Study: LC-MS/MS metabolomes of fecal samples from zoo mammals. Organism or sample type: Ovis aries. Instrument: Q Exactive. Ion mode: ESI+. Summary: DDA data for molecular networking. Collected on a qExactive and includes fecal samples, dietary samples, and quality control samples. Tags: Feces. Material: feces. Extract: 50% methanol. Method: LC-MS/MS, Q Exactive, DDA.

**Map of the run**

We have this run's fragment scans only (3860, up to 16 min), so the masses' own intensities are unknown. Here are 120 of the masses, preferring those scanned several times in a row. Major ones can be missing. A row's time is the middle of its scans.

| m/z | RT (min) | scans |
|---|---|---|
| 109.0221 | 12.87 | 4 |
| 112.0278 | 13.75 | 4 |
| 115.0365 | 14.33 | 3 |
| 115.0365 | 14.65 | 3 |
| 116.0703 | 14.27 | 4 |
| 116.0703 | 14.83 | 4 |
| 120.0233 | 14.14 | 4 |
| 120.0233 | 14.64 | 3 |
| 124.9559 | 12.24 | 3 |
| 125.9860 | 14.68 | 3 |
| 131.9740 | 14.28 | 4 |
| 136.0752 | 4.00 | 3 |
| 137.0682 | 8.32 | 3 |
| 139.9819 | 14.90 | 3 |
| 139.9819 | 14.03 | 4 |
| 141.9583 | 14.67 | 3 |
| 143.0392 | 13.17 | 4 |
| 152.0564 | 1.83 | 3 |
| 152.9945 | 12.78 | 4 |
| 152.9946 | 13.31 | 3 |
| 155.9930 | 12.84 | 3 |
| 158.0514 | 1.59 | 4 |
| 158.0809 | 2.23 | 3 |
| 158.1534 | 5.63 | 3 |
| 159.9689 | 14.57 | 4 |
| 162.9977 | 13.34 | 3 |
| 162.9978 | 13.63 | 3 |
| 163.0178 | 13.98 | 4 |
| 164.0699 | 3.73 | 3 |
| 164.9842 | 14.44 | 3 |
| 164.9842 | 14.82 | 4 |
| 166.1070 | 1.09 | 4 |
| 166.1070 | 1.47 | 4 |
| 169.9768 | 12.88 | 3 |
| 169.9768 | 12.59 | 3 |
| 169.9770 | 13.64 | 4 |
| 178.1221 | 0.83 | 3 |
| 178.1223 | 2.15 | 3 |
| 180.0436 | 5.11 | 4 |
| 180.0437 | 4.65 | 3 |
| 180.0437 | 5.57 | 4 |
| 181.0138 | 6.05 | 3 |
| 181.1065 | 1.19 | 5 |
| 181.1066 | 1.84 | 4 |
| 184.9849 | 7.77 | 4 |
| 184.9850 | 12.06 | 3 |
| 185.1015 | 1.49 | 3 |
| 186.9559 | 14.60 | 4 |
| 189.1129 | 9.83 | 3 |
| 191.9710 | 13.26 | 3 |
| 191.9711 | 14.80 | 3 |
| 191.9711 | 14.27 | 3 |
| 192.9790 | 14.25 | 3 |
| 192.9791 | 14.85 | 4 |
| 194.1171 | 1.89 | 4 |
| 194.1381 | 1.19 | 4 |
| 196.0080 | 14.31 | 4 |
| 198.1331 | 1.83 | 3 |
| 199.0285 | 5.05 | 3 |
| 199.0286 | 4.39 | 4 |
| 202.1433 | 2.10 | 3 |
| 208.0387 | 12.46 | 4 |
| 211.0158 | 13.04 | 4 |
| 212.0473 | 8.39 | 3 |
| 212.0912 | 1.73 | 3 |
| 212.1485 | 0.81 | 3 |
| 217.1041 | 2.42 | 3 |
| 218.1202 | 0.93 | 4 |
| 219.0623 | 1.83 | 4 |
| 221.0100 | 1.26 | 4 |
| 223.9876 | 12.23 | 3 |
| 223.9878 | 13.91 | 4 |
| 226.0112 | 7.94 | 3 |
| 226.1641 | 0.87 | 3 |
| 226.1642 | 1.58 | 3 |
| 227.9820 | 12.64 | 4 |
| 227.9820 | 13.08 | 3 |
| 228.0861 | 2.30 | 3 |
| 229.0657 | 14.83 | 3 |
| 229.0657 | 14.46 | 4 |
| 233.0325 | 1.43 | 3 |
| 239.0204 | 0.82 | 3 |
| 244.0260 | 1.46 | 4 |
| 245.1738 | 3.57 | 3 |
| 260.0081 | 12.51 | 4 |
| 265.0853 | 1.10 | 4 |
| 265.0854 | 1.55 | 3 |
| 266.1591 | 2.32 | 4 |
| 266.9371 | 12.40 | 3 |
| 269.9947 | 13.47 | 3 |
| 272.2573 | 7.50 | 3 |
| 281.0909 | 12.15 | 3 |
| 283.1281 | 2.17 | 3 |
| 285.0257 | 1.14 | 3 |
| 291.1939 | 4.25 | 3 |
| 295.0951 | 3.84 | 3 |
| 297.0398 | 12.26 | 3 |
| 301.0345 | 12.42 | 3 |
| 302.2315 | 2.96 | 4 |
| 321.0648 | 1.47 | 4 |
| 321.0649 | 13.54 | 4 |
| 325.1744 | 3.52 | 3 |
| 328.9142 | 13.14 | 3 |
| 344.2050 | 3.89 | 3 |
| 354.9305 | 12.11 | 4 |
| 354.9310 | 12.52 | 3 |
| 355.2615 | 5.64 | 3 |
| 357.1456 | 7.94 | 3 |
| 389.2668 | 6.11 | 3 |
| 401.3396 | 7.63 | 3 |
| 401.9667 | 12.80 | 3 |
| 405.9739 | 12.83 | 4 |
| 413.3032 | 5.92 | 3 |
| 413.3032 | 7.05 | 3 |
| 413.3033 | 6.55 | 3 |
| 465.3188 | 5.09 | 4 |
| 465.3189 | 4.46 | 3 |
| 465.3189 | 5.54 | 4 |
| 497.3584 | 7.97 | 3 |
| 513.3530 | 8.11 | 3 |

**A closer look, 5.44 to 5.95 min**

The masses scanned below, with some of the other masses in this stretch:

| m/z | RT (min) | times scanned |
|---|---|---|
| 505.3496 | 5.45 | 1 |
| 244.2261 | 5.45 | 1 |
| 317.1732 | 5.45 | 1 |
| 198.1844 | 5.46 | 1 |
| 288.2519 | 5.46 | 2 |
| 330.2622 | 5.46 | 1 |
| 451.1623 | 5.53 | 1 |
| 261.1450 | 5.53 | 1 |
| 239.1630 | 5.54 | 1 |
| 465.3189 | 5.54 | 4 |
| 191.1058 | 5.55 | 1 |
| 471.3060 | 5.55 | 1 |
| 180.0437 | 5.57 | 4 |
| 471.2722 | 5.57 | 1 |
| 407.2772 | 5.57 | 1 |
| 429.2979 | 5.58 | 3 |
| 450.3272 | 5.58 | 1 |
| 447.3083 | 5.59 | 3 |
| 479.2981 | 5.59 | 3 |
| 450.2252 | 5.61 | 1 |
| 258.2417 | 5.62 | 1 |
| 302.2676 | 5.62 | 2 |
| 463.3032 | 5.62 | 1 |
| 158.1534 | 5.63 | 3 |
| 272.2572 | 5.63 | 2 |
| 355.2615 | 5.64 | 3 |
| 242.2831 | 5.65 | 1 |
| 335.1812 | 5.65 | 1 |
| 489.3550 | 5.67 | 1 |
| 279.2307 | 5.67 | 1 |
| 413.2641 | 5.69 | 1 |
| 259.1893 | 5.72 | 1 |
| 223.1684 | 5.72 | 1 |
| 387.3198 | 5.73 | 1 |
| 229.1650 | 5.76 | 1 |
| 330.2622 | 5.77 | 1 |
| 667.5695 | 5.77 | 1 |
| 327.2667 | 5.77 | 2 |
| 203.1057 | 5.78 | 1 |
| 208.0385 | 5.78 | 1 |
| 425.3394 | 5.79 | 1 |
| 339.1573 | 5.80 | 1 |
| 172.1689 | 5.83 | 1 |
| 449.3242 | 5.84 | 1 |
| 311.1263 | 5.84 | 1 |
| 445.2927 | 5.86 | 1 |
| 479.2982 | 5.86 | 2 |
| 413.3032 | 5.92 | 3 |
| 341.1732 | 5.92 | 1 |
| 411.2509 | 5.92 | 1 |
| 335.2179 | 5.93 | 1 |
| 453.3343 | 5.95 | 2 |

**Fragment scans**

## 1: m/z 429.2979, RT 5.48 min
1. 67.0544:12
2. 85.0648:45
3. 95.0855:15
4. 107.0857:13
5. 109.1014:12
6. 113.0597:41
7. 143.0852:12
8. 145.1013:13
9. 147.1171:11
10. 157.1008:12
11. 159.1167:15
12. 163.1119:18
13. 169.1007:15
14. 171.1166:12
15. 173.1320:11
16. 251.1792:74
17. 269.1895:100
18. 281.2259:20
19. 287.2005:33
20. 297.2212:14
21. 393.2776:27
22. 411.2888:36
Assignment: Composition C27H41O4+; not identified further. Confidence 1.00.
Peak assignments:
  411.2888 = C27H39O3+ loss of H2O
  393.2776 = C27H37O2+ loss of 2 H2O
  297.2212 = C21H29O+
  287.2005 = C19H27O2+
  281.2259 = C21H29+
  269.1895 = C19H25O+
  251.1792 = C19H23+
  173.1320 = C13H17+
  171.1166 = C13H15+
  169.1007 = C13H13+
  163.1119 = C11H15O+
  159.1167 = C12H15+
  157.1008 = C12H13+
  147.1171 = C11H15+
  145.1013 = C11H13+
  143.0852 = C11H11+
  113.0597 = C6H9O2+
  109.1014 = C8H13+
  107.0857 = C8H11+
  95.0855 = C7H11+
  85.0648 = C5H9O+
  67.0544 = C5H7+

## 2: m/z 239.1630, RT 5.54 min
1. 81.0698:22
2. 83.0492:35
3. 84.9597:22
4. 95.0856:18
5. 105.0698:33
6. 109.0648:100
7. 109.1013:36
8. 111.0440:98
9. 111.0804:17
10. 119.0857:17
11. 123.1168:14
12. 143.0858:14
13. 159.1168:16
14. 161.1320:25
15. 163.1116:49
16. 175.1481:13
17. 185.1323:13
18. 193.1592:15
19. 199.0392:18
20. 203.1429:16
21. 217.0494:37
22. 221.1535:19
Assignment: Composition C14H23O3+; not identified further. Confidence 0.99.
Peak assignments:
  221.1535 = C14H21O2+ loss of H2O
  203.1429 = C14H19O+ loss of 2 H2O
  193.1592 = C13H21O+ loss of CH2O2
  185.1323 = C14H17+ loss of 3 H2O
  175.1481 = C13H19+ loss of CH2O2 + H2O
  163.1116 = C11H15O+ loss of C3H8O2
  161.1320 = C12H17+ loss of C2H6O3
  159.1168 = C12H15+
  143.0858 = C11H11+
  123.1168 = C9H15+
  119.0857 = C9H11+
  111.0804 = C7H11O+
  111.0440 = C6H7O2+
  109.1013 = C8H13+
  109.0648 = C7H9O+
  105.0698 = C8H9+
  95.0856 = C7H11+
  83.0492 = C5H7O+
  81.0698 = C6H9+

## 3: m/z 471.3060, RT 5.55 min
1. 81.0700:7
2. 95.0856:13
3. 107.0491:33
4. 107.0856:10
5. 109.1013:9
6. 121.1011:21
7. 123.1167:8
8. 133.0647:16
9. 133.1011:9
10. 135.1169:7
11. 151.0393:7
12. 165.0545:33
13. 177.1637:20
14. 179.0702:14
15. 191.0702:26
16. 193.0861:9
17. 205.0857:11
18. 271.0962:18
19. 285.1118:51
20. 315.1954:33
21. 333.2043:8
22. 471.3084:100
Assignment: Low-mass fragments fit 135.1169 C10H15+, 133.1011 C10H13+, 123.1167 C9H15+, 121.1011 C9H13+, 109.1013 C8H13+, 107.0856 C8H11+, 107.0491 C7H7O+, 95.0856 C7H11+, 81.0700 C6H9+.

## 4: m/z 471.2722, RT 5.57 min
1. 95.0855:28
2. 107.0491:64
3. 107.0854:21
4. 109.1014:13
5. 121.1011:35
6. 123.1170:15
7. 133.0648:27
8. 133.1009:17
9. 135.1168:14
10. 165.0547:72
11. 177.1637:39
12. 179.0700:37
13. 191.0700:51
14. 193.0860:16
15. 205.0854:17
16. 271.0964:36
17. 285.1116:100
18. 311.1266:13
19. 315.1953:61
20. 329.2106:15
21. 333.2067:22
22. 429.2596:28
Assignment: C28H39O6+; most likely C28H38O6 as [M+H]+. No structure assigned. Confidence 0.94.
Peak assignments:
  333.2067 = C20H29O4+
  329.2106 = C21H29O3+
  315.1953 = C20H27O3+
  311.1266 = C19H19O4+
  285.1116 = C17H17O4+
  271.0964 = C16H15O4+
  205.0854 = C12H13O3+
  193.0860 = C11H13O3+
  191.0700 = C11H11O3+
  179.0700 = C10H11O3+
  177.1637 = C13H21+
  165.0547 = C9H9O3+
  135.1168 = C10H15+
  133.1009 = C10H13+
  133.0648 = C9H9O+
  123.1170 = C9H15+
  121.1011 = C9H13+
  109.1014 = C8H13+
  107.0854 = C8H11+
  107.0491 = C7H7O+
  95.0855 = C7H11+

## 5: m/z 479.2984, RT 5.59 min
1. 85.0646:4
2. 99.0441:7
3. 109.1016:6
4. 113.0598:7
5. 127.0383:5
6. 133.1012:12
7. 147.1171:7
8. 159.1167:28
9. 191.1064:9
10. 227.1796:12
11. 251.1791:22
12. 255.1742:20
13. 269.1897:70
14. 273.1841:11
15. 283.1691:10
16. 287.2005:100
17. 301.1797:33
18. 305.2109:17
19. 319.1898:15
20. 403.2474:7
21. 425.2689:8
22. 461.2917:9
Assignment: Composition C27H43O7+; not identified further. Confidence 1.00. Class: Steroids and steroid derivatives.
Peak assignments:
  425.2689 = C27H37O4+ loss of 3 H2O
  403.2474 = C24H35O5+ loss of C3H8O2
  319.1898 = C19H27O4+
  305.2109 = C19H29O3+
  301.1797 = C19H25O3+
  287.2005 = C19H27O2+
  273.1841 = C18H25O2+
  269.1897 = C19H25O+
  255.1742 = C18H23O+
  251.1791 = C19H23+
  227.1796 = C17H23+
  191.1064 = C12H15O2+
  159.1167 = C12H15+
  147.1171 = C11H15+
  133.1012 = C10H13+
  127.0383 = C6H7O3+
  113.0598 = C6H9O2+
  109.1016 = C8H13+
  99.0441 = C5H7O2+

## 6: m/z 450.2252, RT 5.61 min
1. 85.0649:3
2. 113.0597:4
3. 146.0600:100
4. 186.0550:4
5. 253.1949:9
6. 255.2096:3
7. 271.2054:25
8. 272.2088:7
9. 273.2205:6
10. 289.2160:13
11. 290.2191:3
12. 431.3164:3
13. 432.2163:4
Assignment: Tentative composition C27H32NO5+. Confidence 0.60.
Peak assignments:
  271.2054 = C19H27O+
  253.1949 = C19H25+
  186.0550 = C11H8NO2+
  146.0600 = C9H8NO+

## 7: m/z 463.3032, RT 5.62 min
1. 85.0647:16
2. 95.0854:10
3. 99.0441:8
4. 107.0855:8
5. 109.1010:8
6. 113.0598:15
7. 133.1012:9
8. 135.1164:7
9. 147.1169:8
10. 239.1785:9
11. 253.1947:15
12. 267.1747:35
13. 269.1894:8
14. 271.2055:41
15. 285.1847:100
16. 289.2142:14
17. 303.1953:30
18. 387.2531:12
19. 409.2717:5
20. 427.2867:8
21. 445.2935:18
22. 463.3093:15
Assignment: Composition C27H43O6+; not identified further. Confidence 1.00. Class: Steroids and steroid derivatives.
Peak assignments:
  463.3093 = C27H43O6+ (precursor)
  445.2935 = C27H41O5+ loss of H2O
  387.2531 = C24H35O4+ loss of C3H8O2
  303.1953 = C19H27O3+
  285.1847 = C19H25O2+
  271.2055 = C19H27O+
  269.1894 = C19H25O+
  253.1947 = C19H25+
  239.1785 = C18H23+
  147.1169 = C11H15+
  135.1164 = C10H15+
  133.1012 = C10H13+
  113.0598 = C6H9O2+
  109.1010 = C8H13+
  107.0855 = C8H11+
  99.0441 = C5H7O2+
  95.0854 = C7H11+
  85.0647 = C5H9O+

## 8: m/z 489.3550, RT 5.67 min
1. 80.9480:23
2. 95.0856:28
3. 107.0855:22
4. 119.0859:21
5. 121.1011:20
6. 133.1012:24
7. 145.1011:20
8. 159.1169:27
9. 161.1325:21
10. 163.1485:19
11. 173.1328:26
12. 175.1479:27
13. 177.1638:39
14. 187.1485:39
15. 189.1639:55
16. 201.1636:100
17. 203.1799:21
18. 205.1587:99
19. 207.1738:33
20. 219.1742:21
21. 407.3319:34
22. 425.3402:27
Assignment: Formula C30H48O5, ion [M+H]+. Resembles euscaphic acid (CC1CCC2(C(=O)O)CCC3(C)C(=CCC4C5(C)CC(O)C(O)C(C)(C)C5CCC43C)C2C1(C)O) but not peak for peak; possibly an isomer. The spectrum does not separate it from arjunic acid (CC1(C)CCC2(C(=O)O)CCC3(C)C(=CCC4C5(C)CC(O)C(O)C(C)(C)C5CCC43C)C2C1O).
Peak assignments:
  425.3402 = C29H45O2+ loss of CH2O2 + H2O
  407.3319 = C29H43O+
  219.1742 = C15H23O+
  207.1738 = C14H23O+
  205.1587 = C14H21O+
  201.1636 = C15H21+
  189.1639 = C14H21+
  187.1485 = C14H19+
  177.1638 = C13H21+
  175.1479 = C13H19+
  173.1328 = C13H17+
  161.1325 = C12H17+
  159.1169 = C12H15+
  145.1011 = C11H13+
  133.1012 = C10H13+
  121.1011 = C9H13+
  119.0859 = C9H11+
  107.0855 = C8H11+

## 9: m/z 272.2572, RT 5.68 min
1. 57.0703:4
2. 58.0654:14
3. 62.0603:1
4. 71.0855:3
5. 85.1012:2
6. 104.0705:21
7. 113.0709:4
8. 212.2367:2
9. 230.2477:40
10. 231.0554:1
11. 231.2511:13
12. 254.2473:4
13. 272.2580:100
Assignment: Composition C16H34NO2+; not identified further. Confidence 0.96.
Chance of each structure for C16H33NO2 [M+H]+:
  N-dodecyl-N-(2-hydroxyethyl)acetamide, CCCCCCCCCCCCN(CCO)C(C)=O 33%
  2-(Dodecyldimethylammonio)acetate, CCCCCCCCCCCC[N+](C)(C)CC(=O)[O-] 7%
  none of these 60%
Peak assignments:
  272.2580 = C16H34NO2+ (precursor)
  254.2473 = C16H32NO+ loss of H2O
  230.2477 = C14H32NO+ loss of C2H2O
  212.2367 = C14H30N+ loss of C2H4O2
  104.0705 = C4H10NO2+
  85.1012 = C6H13+
  71.0855 = C5H11+
  58.0654 = C3H8N+
  57.0703 = C4H9+

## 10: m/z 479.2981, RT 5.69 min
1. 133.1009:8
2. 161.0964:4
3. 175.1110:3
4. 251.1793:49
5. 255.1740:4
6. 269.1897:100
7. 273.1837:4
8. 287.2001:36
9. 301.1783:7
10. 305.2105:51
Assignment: C27H43O7+; most likely C27H42O7 as [M+H]+. No structure assigned. Confidence 0.95. Class: Steroids and steroid derivatives.
Peak assignments:
  305.2105 = C19H29O3+
  287.2001 = C19H27O2+
  269.1897 = C19H25O+
  251.1793 = C19H23+
  133.1009 = C10H13+

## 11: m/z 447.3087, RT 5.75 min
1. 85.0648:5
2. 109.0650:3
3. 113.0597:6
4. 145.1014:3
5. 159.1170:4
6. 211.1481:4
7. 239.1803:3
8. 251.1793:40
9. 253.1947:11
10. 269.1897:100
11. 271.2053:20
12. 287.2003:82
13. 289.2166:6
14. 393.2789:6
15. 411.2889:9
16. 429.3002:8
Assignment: Composition C27H43O5+; not identified further. Confidence 1.00.
Peak assignments:
  429.3002 = C27H41O4+ loss of H2O
  411.2889 = C27H39O3+ loss of 2 H2O
  393.2789 = C27H37O2+ loss of 3 H2O
  289.2166 = C19H29O2+
  287.2003 = C19H27O2+
  271.2053 = C19H27O+
  269.1897 = C19H25O+
  253.1947 = C19H25+
  159.1170 = C12H15+
  113.0597 = C6H9O2+
  85.0648 = C5H9O+

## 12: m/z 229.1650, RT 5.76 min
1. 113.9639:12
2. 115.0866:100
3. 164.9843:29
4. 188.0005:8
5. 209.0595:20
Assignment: Composition C10H21N4O2+; not identified further. Confidence 0.99.
Peak assignments:
  115.0866 = C5H11N2O+

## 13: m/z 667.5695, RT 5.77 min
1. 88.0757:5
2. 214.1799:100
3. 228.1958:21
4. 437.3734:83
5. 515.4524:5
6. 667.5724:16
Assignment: Candidate ion formulas, none certain: C38H75N4O5+, score 0.14. Low-mass fragments fit 88.0757 C4H10NO+.

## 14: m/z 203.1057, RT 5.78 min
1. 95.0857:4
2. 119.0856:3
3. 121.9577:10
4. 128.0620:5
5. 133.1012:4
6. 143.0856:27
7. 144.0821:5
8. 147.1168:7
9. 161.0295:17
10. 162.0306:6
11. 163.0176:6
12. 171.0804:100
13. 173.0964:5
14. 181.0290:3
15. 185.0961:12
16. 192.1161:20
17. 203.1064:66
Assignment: Composition C13H15O2+; not identified further. Confidence 0.98.
Peak assignments:
  203.1064 = C13H15O2+ (precursor)
  185.0961 = C13H13O+ loss of H2O
  173.0964 = C12H13O+ loss of CH2O
  171.0804 = C12H11O+ loss of CH4O
  147.1168 = C11H15+ loss of C2O2
  143.0856 = C11H11+ loss of C2H4O2
  95.0857 = C7H11+

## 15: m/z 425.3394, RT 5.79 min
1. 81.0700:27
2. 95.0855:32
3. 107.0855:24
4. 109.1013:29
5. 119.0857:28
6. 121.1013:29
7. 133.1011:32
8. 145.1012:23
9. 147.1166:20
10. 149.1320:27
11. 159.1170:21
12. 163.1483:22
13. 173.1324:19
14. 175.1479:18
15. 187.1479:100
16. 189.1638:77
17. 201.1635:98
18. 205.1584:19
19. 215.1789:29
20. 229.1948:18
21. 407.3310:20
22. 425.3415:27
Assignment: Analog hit: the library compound | CC(=CCCC(C)C1CCC2(C)C3=CCC4C(C)(C)C(=O)CCC4(C)C3CCC12C)C(=O)O | [M+H-H2O]+ | delta -12.0000 | -C. Ion formula C29H45O2+. The scaffold is a hypothesis.
Peak assignments:
  425.3415 = C29H45O2+ (precursor)
  229.1948 = C17H25+
  215.1789 = C16H23+
  205.1584 = C14H21O+
  201.1635 = C15H21+
  189.1638 = C14H21+
  187.1479 = C14H19+
  175.1479 = C13H19+
  173.1324 = C13H17+
  163.1483 = C12H19+
  159.1170 = C12H15+
  149.1320 = C11H17+
  147.1166 = C11H15+
  145.1012 = C11H13+
  133.1011 = C10H13+
  121.1013 = C9H13+
  119.0857 = C9H11+
  109.1013 = C8H13+
  107.0855 = C8H11+
  95.0855 = C7H11+
  81.0700 = C6H9+

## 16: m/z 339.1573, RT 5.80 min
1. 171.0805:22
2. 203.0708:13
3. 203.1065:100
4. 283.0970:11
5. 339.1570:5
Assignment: Composition C21H23O4+; not identified further. Confidence 1.00.
Peak assignments:
  339.1570 = C21H23O4+ (precursor)
  283.0970 = C17H15O4+ loss of C4H8
  203.1065 = C13H15O2+
  203.0708 = C12H11O3+
  171.0805 = C12H11O+

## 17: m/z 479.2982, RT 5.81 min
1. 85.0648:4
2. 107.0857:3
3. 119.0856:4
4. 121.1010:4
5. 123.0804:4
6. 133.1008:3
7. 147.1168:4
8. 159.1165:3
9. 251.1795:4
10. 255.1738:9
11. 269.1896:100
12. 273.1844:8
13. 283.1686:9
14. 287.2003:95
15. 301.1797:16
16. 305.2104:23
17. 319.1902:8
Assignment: C27H43O7+; most likely C27H42O7 as [M+H]+. No structure assigned. Confidence 0.92. Class: Steroids and steroid derivatives.
Peak assignments:
  319.1902 = C19H27O4+
  305.2104 = C19H29O3+
  301.1797 = C19H25O3+
  287.2003 = C19H27O2+
  273.1844 = C18H25O2+
  269.1896 = C19H25O+
  255.1738 = C18H23O+
  251.1795 = C19H23+

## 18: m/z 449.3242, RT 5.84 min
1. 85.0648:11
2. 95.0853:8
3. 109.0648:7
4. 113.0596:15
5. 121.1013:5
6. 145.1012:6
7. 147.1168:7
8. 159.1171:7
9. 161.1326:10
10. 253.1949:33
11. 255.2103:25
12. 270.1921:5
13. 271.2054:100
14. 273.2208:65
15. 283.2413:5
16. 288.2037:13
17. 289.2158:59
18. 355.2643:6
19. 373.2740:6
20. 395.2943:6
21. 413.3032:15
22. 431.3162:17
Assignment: Composition C27H45O5+; not identified further. Confidence 0.99.
Peak assignments:
  431.3162 = C27H43O4+ loss of H2O
  395.2943 = C27H39O2+ loss of 3 H2O
  373.2740 = C24H37O3+ loss of C3H8O2
  355.2643 = C24H35O2+
  289.2158 = C19H29O2+
  283.2413 = C21H31+
  273.2208 = C19H29O+
  271.2054 = C19H27O+
  255.2103 = C19H27+
  161.1326 = C12H17+
  159.1171 = C12H15+
  147.1168 = C11H15+
  145.1012 = C11H13+
  121.1013 = C9H13+
  113.0596 = C6H9O2+
  109.0648 = C7H9O+
  95.0853 = C7H11+
  85.0648 = C5H9O+

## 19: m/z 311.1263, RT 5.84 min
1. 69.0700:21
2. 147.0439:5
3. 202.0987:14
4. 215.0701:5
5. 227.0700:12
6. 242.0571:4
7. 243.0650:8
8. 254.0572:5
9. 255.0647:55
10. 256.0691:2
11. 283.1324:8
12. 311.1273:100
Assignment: Composition C19H19O4+; not identified further. Confidence 1.00.
Peak assignments:
  311.1273 = C19H19O4+ (precursor)
  283.1324 = C18H19O3+ loss of CO
  255.0647 = C15H11O4+ loss of C4H8
  243.0650 = C14H11O4+ loss of C5H8
  227.0700 = C14H11O3+ loss of C5H8O
  215.0701 = C13H11O3+ loss of C6H8O
  202.0987 = C13H14O2+•
  147.0439 = C9H7O2+
  69.0700 = C5H9+

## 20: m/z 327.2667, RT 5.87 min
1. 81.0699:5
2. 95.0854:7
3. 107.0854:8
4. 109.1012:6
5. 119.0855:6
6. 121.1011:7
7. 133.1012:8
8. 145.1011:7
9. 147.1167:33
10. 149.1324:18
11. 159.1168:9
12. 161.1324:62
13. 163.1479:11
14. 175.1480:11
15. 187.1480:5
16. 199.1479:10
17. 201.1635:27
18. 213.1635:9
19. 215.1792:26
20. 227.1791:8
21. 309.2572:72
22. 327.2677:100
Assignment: Composition C23H35O+; not identified further. Confidence 1.00. Class: Steroids and steroid derivatives.
Peak assignments:
  327.2677 = C23H35O+ (precursor)
  309.2572 = C23H33+ loss of H2O
  227.1791 = C17H23+
  215.1792 = C16H23+
  213.1635 = C16H21+
  201.1635 = C15H21+
  199.1479 = C15H19+
  187.1480 = C14H19+
  175.1480 = C13H19+
  163.1479 = C12H19+
  161.1324 = C12H17+
  159.1168 = C12H15+
  149.1324 = C11H17+
  147.1167 = C11H15+
  145.1011 = C11H13+
  133.1012 = C10H13+
  121.1011 = C9H13+
  119.0855 = C9H11+
  109.1012 = C8H13+
  107.0854 = C8H11+
  95.0854 = C7H11+
  81.0699 = C6H9+

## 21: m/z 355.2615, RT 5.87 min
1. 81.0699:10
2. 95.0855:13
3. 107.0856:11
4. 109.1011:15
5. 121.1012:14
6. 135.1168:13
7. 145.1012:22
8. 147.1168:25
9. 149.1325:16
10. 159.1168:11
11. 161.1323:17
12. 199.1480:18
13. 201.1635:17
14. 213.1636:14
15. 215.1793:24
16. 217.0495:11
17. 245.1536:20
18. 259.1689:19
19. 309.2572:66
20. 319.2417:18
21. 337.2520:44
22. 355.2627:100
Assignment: Composition C24H35O2+; not identified further. Possibly formed in the source. Confidence 1.00.
Peak assignments:
  355.2627 = C24H35O2+ (precursor)
  337.2520 = C24H33O+ loss of H2O
  319.2417 = C24H31+ loss of 2 H2O
  309.2572 = C23H33+ loss of CH2O2
  259.1689 = C17H23O2+ loss of C7H12
  245.1536 = C16H21O2+
  215.1793 = C16H23+
  213.1636 = C16H21+
  201.1635 = C15H21+
  199.1480 = C15H19+
  161.1323 = C12H17+
  159.1168 = C12H15+
  149.1325 = C11H17+
  147.1168 = C11H15+
  145.1012 = C11H13+
  135.1168 = C10H15+
  121.1012 = C9H13+
  109.1011 = C8H13+
  107.0856 = C8H11+
  95.0855 = C7H11+
  81.0699 = C6H9+

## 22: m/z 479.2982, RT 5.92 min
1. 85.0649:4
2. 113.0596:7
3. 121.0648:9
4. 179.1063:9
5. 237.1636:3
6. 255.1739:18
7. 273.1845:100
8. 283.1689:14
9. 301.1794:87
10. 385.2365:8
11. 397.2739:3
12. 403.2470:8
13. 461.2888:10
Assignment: Composition C27H43O7+; not identified further. Confidence 1.00.
Peak assignments:
  461.2888 = C27H41O6+ loss of H2O
  403.2470 = C24H35O5+ loss of C3H8O2
  385.2365 = C24H33O4+
  301.1794 = C19H25O3+
  273.1845 = C18H25O2+
  255.1739 = C18H23O+
  179.1063 = C11H15O2+
  121.0648 = C8H9O+
  113.0596 = C6H9O2+
  85.0649 = C5H9O+

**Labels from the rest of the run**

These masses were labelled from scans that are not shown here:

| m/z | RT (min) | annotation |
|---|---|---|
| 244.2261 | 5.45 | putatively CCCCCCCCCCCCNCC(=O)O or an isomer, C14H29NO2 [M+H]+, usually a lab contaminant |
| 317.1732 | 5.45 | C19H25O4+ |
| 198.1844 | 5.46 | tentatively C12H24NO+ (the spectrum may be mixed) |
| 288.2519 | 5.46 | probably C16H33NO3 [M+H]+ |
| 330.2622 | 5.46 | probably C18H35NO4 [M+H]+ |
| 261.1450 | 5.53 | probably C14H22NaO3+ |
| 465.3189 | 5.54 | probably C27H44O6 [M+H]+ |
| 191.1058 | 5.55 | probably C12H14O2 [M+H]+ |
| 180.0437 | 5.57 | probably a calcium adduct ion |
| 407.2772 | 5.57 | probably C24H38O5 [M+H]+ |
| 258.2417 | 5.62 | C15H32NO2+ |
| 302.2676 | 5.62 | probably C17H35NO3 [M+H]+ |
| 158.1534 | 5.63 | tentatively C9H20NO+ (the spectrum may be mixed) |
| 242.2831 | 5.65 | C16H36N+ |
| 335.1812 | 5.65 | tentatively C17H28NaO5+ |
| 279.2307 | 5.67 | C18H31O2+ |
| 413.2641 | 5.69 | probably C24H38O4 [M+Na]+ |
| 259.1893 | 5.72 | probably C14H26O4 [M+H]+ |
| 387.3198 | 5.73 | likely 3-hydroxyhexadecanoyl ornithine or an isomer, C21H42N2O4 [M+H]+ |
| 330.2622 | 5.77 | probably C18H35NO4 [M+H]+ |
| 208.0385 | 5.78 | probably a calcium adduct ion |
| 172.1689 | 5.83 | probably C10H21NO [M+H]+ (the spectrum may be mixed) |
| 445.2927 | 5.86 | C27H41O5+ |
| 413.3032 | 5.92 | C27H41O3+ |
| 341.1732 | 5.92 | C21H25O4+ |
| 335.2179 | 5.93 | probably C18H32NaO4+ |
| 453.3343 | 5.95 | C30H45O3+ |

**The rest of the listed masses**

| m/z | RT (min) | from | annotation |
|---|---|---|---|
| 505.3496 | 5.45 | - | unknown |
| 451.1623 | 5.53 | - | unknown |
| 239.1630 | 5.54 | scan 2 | C14H23O3+ |
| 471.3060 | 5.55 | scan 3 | unknown |
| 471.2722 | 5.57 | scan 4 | probably C28H38O6 [M+H]+ |
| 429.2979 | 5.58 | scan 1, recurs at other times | C27H41O4+ (perhaps background, or a peak's tail) |
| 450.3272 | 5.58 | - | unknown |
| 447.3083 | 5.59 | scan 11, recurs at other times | C27H43O5+ (perhaps background, or a peak's tail) |
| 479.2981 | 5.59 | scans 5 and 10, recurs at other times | probably C27H42O7 [M+H]+ (perhaps background, or a peak's tail) |
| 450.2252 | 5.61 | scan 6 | tentatively C27H32NO5+ |
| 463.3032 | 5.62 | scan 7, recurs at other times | C27H43O6+ (perhaps background, or a peak's tail) |
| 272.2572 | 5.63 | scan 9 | C16H34NO2+ |
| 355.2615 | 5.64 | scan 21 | C24H35O2+ |
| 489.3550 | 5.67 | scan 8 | tentatively euscaphic acid or an isomer, C30H48O5 [M+H]+ |
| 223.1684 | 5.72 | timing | probably [M+H-2H2O]+ of the molecule that gives 259.1893 (C14H26O4) |
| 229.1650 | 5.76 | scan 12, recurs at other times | C10H21N4O2+ (perhaps background, or a peak's tail) |
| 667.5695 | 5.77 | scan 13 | unknown |
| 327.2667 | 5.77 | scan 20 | C23H35O+ |
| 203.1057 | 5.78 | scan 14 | C13H15O2+ |
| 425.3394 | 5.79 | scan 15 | C29H45O2+ |
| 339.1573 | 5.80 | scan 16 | C21H23O4+ |
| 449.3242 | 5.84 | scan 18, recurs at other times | C27H45O5+ (perhaps background, or a peak's tail) |
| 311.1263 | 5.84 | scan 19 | C19H19O4+ |
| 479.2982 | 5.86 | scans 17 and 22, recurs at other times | probably C27H42O7 [M+H]+ (perhaps background, or a peak's tail) |
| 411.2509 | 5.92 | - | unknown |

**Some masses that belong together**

- At 5.72 min, 2 masses probably come from one molecule, C14H26O4: 259.1893 [M+H]+ and 223.1684 [M+H-2H2O]+.